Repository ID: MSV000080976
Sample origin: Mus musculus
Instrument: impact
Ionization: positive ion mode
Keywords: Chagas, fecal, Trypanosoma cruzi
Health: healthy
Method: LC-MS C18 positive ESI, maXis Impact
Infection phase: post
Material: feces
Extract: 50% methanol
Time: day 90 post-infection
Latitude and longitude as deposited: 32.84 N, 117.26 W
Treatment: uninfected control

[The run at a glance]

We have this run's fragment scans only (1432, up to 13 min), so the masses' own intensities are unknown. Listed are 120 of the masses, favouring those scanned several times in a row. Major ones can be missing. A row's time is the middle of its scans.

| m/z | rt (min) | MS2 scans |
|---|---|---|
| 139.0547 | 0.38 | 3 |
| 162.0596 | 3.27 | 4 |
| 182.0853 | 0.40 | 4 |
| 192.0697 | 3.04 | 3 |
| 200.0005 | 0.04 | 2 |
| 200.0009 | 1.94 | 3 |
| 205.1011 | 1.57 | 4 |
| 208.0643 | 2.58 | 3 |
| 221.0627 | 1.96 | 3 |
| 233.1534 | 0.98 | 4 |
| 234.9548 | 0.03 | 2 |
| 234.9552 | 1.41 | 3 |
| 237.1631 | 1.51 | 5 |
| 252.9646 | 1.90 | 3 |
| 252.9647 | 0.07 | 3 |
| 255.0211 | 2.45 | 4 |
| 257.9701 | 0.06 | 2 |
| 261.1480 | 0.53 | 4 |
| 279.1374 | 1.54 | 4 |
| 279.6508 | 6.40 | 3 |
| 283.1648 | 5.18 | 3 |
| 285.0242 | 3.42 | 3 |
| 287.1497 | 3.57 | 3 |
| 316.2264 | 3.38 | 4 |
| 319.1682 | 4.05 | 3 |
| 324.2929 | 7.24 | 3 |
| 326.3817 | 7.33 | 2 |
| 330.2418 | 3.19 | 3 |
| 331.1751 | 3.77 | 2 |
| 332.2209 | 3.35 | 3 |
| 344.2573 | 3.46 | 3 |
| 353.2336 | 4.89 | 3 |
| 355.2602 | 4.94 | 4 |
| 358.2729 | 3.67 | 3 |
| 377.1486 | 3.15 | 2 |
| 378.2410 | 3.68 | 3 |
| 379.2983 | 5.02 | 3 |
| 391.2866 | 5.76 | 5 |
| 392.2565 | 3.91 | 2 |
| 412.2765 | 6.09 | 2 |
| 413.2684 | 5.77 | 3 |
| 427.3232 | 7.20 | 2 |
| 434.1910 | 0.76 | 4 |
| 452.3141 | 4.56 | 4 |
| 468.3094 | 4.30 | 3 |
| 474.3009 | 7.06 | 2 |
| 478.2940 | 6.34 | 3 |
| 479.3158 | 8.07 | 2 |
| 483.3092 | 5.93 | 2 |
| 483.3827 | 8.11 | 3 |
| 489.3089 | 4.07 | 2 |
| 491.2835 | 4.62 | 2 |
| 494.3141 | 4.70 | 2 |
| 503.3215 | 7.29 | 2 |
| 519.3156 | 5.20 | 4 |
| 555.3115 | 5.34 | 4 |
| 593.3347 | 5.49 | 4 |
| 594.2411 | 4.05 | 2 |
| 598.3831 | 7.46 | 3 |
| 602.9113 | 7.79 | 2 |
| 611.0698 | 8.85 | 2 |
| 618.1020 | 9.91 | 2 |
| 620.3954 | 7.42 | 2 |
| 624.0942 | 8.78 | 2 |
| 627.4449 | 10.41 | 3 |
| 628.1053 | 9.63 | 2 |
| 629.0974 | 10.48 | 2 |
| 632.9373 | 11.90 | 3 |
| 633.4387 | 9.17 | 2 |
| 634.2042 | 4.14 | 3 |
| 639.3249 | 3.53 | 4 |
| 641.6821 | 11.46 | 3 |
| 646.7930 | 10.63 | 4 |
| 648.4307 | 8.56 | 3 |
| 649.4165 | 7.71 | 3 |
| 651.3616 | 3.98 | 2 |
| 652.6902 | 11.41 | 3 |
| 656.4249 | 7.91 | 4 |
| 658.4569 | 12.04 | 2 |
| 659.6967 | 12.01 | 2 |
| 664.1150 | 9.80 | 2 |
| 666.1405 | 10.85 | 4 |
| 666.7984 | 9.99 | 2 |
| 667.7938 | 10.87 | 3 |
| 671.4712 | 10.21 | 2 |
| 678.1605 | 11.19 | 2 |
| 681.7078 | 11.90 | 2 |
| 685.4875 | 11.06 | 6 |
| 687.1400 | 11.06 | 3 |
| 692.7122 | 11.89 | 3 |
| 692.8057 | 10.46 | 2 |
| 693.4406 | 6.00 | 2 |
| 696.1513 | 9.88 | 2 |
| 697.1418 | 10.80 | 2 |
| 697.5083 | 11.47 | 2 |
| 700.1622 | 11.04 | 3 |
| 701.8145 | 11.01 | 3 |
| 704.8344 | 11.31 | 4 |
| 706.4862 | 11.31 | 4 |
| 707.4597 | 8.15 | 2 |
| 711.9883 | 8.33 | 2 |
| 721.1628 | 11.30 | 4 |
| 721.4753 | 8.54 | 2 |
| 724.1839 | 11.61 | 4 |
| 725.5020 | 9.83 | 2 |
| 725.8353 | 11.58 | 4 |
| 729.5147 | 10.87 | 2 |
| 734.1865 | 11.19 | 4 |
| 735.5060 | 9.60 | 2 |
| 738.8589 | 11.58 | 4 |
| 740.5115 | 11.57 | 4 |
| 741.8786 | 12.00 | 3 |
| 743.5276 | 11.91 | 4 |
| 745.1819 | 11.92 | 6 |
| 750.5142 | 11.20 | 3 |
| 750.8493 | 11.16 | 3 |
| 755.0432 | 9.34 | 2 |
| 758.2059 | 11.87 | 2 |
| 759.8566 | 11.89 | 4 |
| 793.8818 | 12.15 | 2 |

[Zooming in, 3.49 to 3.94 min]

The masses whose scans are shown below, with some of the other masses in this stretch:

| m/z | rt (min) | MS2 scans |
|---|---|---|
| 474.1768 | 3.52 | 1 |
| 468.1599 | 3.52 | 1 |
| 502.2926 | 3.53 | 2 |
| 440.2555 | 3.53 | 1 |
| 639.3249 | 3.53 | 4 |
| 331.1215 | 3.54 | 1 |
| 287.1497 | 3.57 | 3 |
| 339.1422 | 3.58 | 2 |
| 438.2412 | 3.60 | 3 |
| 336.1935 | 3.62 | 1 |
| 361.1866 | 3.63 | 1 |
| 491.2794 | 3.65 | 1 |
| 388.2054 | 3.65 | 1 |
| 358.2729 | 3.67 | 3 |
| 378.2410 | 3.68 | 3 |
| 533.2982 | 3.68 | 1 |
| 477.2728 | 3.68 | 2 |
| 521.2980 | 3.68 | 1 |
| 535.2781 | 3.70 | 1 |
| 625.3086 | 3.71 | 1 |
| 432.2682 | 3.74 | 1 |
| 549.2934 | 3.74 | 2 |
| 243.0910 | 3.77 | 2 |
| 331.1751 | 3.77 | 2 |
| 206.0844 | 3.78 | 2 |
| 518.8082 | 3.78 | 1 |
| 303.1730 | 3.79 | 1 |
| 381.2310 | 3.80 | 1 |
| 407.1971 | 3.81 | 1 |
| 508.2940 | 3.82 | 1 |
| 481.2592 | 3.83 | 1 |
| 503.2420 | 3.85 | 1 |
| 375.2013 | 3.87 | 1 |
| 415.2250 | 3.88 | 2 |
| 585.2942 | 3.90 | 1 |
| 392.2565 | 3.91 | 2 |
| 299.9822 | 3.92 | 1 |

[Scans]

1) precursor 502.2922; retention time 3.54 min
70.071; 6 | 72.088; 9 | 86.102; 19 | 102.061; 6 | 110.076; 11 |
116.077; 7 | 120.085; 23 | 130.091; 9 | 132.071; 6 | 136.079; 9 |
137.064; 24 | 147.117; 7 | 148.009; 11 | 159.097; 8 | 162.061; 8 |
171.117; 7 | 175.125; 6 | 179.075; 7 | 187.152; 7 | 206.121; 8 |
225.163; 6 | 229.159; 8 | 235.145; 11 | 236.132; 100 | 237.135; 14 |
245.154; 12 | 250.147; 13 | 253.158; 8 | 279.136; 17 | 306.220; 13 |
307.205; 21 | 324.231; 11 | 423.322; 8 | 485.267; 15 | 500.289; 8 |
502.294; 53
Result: Best ion formula, uncertain: C27H40N3O6+.
Structure candidates for C27H39N3O6 [M+H]+, most likely first:
  COc1cc(CCC(=O)NCCCN(CCCCN)C(=O)CCc2ccc(O)c(OC)c2)ccc1O (in silico) 0.09
  COc1cc(CCC(=O)NCCCCNCCCNC(=O)CCc2ccc(O)c(OC)c2)ccc1O (in silico) 0.04
  something else 0.87
Peaks:
  147.117 C11H15+
  171.117 C13H15+
  175.125 C11H15N2+
  206.121 C12H16NO2+
  235.145 C13H19N2O2+
  250.147 C14H20NO3+
  279.136 C14H19N2O4+
  485.267 C27H37N2O6+

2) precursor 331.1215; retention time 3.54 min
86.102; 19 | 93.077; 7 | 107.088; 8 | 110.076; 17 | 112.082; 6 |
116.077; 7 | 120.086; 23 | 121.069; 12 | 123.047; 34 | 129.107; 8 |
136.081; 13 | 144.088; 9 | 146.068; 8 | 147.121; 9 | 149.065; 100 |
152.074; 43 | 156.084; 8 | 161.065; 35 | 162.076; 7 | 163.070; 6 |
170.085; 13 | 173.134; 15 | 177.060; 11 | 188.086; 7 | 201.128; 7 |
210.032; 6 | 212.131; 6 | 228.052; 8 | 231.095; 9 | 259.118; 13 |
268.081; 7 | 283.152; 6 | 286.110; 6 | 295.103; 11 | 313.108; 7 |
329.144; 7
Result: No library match. Formula: undetermined. Neutral losses: 2 H2O to 295.103. Fragments with one fitting formula: 107.088 C8H11+.

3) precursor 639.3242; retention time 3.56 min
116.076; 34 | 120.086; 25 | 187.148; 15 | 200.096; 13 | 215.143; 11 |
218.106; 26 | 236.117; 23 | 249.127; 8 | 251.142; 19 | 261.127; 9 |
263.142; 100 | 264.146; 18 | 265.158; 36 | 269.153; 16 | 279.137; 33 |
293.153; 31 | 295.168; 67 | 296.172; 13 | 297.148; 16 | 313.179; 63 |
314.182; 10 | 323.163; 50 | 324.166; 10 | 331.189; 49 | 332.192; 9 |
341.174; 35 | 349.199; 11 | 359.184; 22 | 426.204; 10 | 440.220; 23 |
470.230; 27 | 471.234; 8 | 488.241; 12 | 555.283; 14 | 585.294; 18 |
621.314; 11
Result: Best ion formula, uncertain: C30H47N4O11+.
Structure candidates for C30H46N4O11 [M+H]+, most likely first:
  CC(C)CC(NC(=O)C(NCC(=O)C(O)C(O)C(O)CO)C(C)O)C(=O)NC(Cc1ccccc1)C(=O)N1CCCC1C(=O)O (in silico) 0.14
  something else 0.86
Peaks:
  187.148 C14H19+
  488.241 C25H34N3O7+
  585.294 C30H41N4O8+
  621.314 C30H45N4O10+

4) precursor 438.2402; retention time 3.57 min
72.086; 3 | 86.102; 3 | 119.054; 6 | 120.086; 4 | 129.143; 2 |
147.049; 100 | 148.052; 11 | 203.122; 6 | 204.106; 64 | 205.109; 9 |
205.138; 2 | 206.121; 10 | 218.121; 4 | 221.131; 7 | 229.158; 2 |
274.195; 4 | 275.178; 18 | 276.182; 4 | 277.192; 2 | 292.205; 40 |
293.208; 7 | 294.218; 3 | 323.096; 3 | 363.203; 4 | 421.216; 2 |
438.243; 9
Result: The ion is C25H32N3O4+. A better scan would help confirm this. Some main peaks are unassigned, so the spectrum may be mixed.

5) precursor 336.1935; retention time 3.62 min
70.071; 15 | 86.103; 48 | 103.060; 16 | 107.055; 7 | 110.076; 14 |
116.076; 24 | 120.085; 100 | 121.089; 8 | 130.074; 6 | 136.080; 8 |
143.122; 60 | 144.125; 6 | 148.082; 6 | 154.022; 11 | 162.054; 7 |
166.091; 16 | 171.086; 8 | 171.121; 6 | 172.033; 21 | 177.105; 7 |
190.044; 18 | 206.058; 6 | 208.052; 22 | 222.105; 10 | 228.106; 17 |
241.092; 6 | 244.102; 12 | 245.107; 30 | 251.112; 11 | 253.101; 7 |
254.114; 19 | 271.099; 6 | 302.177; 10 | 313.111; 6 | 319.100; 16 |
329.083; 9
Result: Ion C17H26N3O4+, likely [M+H]+ of C17H25N3O4; structure open. Some main peaks are unassigned, so the spectrum may be mixed.

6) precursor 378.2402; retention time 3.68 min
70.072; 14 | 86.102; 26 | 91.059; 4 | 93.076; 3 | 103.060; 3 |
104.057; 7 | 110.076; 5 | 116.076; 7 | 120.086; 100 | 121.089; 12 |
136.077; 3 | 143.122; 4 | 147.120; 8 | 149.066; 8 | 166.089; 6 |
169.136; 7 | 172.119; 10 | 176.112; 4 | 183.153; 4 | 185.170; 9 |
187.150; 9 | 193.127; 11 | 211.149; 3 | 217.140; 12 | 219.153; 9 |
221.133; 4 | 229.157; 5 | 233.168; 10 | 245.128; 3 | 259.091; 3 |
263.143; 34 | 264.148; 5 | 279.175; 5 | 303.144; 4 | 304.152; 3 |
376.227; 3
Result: Best ion formula, uncertain: C20H32N3O4+. Some main peaks are unassigned, so the spectrum may be mixed.

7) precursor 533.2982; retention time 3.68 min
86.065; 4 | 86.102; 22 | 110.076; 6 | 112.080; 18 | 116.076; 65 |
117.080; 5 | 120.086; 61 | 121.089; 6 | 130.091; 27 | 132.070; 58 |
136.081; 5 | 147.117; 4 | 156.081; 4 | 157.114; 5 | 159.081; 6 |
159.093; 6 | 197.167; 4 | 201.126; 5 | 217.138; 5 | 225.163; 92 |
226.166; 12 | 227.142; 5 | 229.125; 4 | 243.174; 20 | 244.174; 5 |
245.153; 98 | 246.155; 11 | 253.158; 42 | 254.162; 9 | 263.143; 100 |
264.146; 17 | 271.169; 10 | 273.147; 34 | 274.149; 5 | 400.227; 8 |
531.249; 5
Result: Ion C27H41N4O7+, likely [M+H]+ of C27H40N4O7; structure open.
Peaks:
  159.081 C11H11O+
  159.093 C10H11N2+
  197.167 C11H21N2O+
  201.126 C9H17N2O3+
  227.142 C11H19N2O3+
  229.125 C15H17O2+
  400.227 C22H30N3O4+

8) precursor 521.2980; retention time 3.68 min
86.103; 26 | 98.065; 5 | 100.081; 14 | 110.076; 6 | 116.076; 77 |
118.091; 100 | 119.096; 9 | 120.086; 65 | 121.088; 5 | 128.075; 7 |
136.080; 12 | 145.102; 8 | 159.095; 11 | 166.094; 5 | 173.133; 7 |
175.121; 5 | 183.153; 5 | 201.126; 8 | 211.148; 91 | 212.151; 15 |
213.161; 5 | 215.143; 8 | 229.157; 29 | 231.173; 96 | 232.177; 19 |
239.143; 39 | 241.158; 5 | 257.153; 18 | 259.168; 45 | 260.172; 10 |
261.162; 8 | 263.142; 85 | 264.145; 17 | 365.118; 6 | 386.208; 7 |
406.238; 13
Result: Best ion formula, uncertain: C26H41N4O7+.
Peaks:
  145.102 C11H13+
  173.133 C13H17+
  175.121 C6H15N4O2+
  201.126 C9H17N2O3+
  211.148 C16H19+
  213.161 C11H21N2O2+
  229.157 C11H21N2O3+
  259.168 C12H23N2O4+
  261.162 C15H21N2O2+
  386.208 C21H28N3O4+
  406.238 C21H32N3O5+

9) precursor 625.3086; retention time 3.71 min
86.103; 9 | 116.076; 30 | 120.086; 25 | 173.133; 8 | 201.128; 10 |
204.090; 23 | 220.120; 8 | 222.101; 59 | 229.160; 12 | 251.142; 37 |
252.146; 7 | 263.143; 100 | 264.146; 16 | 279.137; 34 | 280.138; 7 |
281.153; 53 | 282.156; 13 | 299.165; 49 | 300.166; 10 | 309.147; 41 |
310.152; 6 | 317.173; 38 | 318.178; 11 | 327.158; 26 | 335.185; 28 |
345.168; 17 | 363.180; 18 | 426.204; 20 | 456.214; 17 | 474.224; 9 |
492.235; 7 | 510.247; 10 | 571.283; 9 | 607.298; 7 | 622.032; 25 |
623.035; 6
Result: Ion C29H45N4O11+, likely [M+H]+ of C29H44N4O11; structure open. A better scan would help confirm this.
Structure candidates for C29H44N4O11 [M+H]+, most likely first:
  CC(C)CC(NC(=O)C(CO)NCC(=O)C(O)C(O)C(O)CO)C(=O)NC(Cc1ccccc1)C(=O)N1CCCC1C(=O)O (in silico) 0.06
  CCC(C)C(NC(=O)C(CO)NCC(=O)C(O)C(O)C(O)CO)C(=O)NC(Cc1ccccc1)C(=O)N1CCCC1C(=O)O (in silico) 0.05
  something else 0.89
Peaks:
  173.133 C13H17+
  201.128 C14H17O+
  204.090 C8H14NO5+
  220.120 C9H18NO5+
  229.160 C16H21O+
  279.137 C14H19N2O4+
  317.173 C14H25N2O6+
  345.168 C15H25N2O7+
  492.235 C24H34N3O8+
  510.247 C24H36N3O9+
  571.283 C29H39N4O8+
  607.298 C29H43N4O10+

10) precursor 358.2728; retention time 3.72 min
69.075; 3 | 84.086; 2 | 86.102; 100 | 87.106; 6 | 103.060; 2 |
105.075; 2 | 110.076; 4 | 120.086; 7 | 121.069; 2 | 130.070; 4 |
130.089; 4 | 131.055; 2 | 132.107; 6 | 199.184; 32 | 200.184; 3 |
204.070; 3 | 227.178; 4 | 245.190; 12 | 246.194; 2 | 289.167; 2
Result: Best ion formula, uncertain: C18H36N3O4+. Some main peaks are unassigned, so the spectrum may be mixed.

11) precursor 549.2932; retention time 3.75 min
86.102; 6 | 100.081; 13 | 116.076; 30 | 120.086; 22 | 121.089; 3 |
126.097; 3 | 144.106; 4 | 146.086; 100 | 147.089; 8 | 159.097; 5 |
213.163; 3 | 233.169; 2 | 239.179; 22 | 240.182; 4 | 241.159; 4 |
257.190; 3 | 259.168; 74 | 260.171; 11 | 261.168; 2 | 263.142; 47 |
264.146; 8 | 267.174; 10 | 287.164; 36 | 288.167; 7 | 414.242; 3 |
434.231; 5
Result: Best ion formula, uncertain: C27H41N4O8+.
Peaks:
  434.231 C22H32N3O6+

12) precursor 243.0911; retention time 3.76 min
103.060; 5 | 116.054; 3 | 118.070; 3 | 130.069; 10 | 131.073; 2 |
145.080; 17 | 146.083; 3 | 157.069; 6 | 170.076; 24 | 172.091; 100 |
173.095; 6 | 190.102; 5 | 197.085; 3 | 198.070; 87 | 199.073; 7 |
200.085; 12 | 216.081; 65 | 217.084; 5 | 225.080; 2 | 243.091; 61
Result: Best ion formula, uncertain: C12H11N4O2+. A better scan would help confirm this. Some main peaks are unassigned, so the spectrum may be mixed.

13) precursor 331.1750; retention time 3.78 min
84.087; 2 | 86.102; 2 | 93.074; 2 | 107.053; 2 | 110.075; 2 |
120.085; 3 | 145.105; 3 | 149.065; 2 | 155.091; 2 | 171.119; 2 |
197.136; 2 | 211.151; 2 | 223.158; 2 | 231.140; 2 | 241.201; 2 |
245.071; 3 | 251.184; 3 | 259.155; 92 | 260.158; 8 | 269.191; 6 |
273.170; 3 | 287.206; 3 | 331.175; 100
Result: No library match. Tentative formulas, best first: C20H27O2S+, score 0.32.

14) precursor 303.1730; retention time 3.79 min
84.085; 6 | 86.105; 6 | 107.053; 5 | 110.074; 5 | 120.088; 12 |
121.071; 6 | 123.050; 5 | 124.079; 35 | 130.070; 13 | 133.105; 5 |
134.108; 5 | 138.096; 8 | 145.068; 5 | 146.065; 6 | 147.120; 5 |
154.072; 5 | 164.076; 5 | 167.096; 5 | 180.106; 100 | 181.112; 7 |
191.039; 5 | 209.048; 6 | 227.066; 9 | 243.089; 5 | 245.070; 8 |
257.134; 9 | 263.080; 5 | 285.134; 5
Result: Best ion formula, uncertain: C17H23N2O3+. A better scan would help confirm this. Some main peaks are unassigned, so the spectrum may be mixed.

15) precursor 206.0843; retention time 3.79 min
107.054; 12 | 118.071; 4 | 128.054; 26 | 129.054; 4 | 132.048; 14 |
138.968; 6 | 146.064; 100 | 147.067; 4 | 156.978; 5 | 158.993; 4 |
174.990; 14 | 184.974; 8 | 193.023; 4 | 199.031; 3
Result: Best ion formula, uncertain: C11H12NO3+. Some main peaks are unassigned, so the spectrum may be mixed.

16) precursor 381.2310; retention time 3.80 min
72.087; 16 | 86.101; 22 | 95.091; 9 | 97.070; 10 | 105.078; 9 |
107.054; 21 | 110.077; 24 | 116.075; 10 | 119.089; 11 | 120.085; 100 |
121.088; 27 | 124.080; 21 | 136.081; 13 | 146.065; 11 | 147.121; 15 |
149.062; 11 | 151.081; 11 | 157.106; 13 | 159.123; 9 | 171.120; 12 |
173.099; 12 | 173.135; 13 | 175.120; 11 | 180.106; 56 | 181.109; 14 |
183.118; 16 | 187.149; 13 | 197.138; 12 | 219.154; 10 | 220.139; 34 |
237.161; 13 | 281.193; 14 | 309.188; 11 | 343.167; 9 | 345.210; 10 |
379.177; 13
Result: Best ion formula, uncertain: C21H33O6+. This spectrum alone may not be enough to confirm it. Some main peaks are unassigned, so the spectrum may be mixed.

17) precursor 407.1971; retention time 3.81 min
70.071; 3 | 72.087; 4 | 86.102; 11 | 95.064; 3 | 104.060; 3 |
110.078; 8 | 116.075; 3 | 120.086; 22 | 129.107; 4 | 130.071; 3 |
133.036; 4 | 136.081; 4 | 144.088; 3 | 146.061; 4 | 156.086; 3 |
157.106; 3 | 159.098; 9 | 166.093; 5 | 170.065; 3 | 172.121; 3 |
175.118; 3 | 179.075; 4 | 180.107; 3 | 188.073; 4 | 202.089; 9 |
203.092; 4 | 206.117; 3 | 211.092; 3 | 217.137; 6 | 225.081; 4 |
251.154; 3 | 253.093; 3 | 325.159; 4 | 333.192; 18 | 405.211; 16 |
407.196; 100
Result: The ion is C22H28N2NaO4+. This ion alone may not settle the call.

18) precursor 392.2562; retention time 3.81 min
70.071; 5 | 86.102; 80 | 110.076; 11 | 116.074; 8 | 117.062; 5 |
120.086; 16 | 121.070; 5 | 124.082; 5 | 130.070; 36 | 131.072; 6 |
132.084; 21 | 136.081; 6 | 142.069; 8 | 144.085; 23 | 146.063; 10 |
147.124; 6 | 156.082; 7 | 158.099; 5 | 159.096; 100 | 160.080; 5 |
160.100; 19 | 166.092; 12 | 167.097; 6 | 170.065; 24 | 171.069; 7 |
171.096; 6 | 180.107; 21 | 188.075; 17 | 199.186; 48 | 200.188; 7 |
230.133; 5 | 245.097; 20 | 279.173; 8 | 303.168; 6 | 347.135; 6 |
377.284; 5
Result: Ion C21H34N3O4+, likely [M+H]+ of C21H33N3O4; structure open. Some main peaks are unassigned, so the spectrum may be mixed.

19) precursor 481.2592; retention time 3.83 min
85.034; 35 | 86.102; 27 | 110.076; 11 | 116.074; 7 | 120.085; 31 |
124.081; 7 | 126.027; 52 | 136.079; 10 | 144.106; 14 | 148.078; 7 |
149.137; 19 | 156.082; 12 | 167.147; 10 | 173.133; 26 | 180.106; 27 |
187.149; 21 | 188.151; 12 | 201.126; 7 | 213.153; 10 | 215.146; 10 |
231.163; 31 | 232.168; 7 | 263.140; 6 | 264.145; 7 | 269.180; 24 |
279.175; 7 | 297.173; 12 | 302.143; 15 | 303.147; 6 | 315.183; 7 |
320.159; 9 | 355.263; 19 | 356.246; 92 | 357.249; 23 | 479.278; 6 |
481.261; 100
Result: Ion C21H41N2O8S+, likely [M+H]+ of C21H40N2O8S; structure open. Likely class: Fatty Acyls. A better scan would help confirm this.
Structure candidates for C21H40N2O8S [M+H]+, most likely first:
  C[N+](C)(C)CC(CC(=O)[O-])OC(=O)CCCCCCCCCCC(=O)NCCS(=O)(=O)O (in silico) 0.18
  something else 0.82
Peaks:
  120.085 C5H14NS+
  136.079 C5H14NOS+
  148.078 C9H10NO+
  156.082 C11H10N+
  173.133 C13H17+
  180.106 C7H18NO2S+
  187.149 C14H19+
  201.126 C9H17N2O3+
  263.140 C14H19N2O3+
  279.175 C12H27N2O3S+
  302.143 C14H24NO4S+
  315.183 C16H27O6+
  355.263 C19H35N2O4+
  356.246 C19H34NO5+
  481.261 C21H41N2O8S+ (precursor)

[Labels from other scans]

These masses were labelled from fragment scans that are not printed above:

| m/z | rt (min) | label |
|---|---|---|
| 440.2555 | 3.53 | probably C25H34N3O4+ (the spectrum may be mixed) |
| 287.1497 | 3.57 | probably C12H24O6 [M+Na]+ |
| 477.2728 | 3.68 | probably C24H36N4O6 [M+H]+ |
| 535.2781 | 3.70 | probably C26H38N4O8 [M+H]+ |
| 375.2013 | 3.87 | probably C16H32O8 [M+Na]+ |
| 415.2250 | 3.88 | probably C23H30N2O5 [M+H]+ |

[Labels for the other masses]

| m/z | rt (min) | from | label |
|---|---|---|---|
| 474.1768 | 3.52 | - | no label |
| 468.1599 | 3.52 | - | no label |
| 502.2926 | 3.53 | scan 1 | tentatively C27H40N3O6+ |
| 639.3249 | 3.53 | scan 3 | tentatively C30H47N4O11+ |
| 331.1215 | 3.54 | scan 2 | no label |
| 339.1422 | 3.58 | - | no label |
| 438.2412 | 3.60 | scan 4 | probably C25H32N3O4+ (the spectrum may be mixed) |
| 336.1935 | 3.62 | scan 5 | probably C17H25N3O4 [M+H]+ (the spectrum may be mixed) |
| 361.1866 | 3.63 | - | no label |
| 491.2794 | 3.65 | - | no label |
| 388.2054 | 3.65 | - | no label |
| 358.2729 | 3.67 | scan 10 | tentatively C18H36N3O4+ (the spectrum may be mixed) |
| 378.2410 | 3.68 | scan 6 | tentatively C20H32N3O4+ (the spectrum may be mixed) |
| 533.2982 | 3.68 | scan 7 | probably C27H40N4O7 [M+H]+ |
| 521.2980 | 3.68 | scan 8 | tentatively C26H41N4O7+ |
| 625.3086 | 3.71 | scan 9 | probably C29H44N4O11 [M+H]+ |
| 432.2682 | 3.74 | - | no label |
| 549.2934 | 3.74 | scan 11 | tentatively C27H41N4O8+ |
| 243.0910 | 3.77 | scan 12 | tentatively C12H11N4O2+ (the spectrum may be mixed) |
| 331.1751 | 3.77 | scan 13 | no label |
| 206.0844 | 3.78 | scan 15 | tentatively C11H12NO3+ (the spectrum may be mixed) |
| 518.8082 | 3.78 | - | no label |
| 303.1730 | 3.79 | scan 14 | tentatively C17H23N2O3+ (the spectrum may be mixed) |
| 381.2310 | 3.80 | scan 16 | tentatively C21H33O6+ (the spectrum may be mixed) |
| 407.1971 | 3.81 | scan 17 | probably C22H28N2NaO4+ |
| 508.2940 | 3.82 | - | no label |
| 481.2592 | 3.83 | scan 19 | probably C21H40N2O8S [M+H]+ |
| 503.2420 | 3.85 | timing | probably [M+Na]+ of the molecule that gives 481.2592 (C21H40N2O8S) |
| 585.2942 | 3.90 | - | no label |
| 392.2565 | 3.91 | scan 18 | probably C21H33N3O4 [M+H]+ (the spectrum may be mixed) |
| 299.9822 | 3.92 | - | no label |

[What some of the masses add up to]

- At 3.83 min, 2 masses probably come from one molecule, C21H40N2O8S: 481.2592 [M+H]+ and 503.2420 [M+Na]+.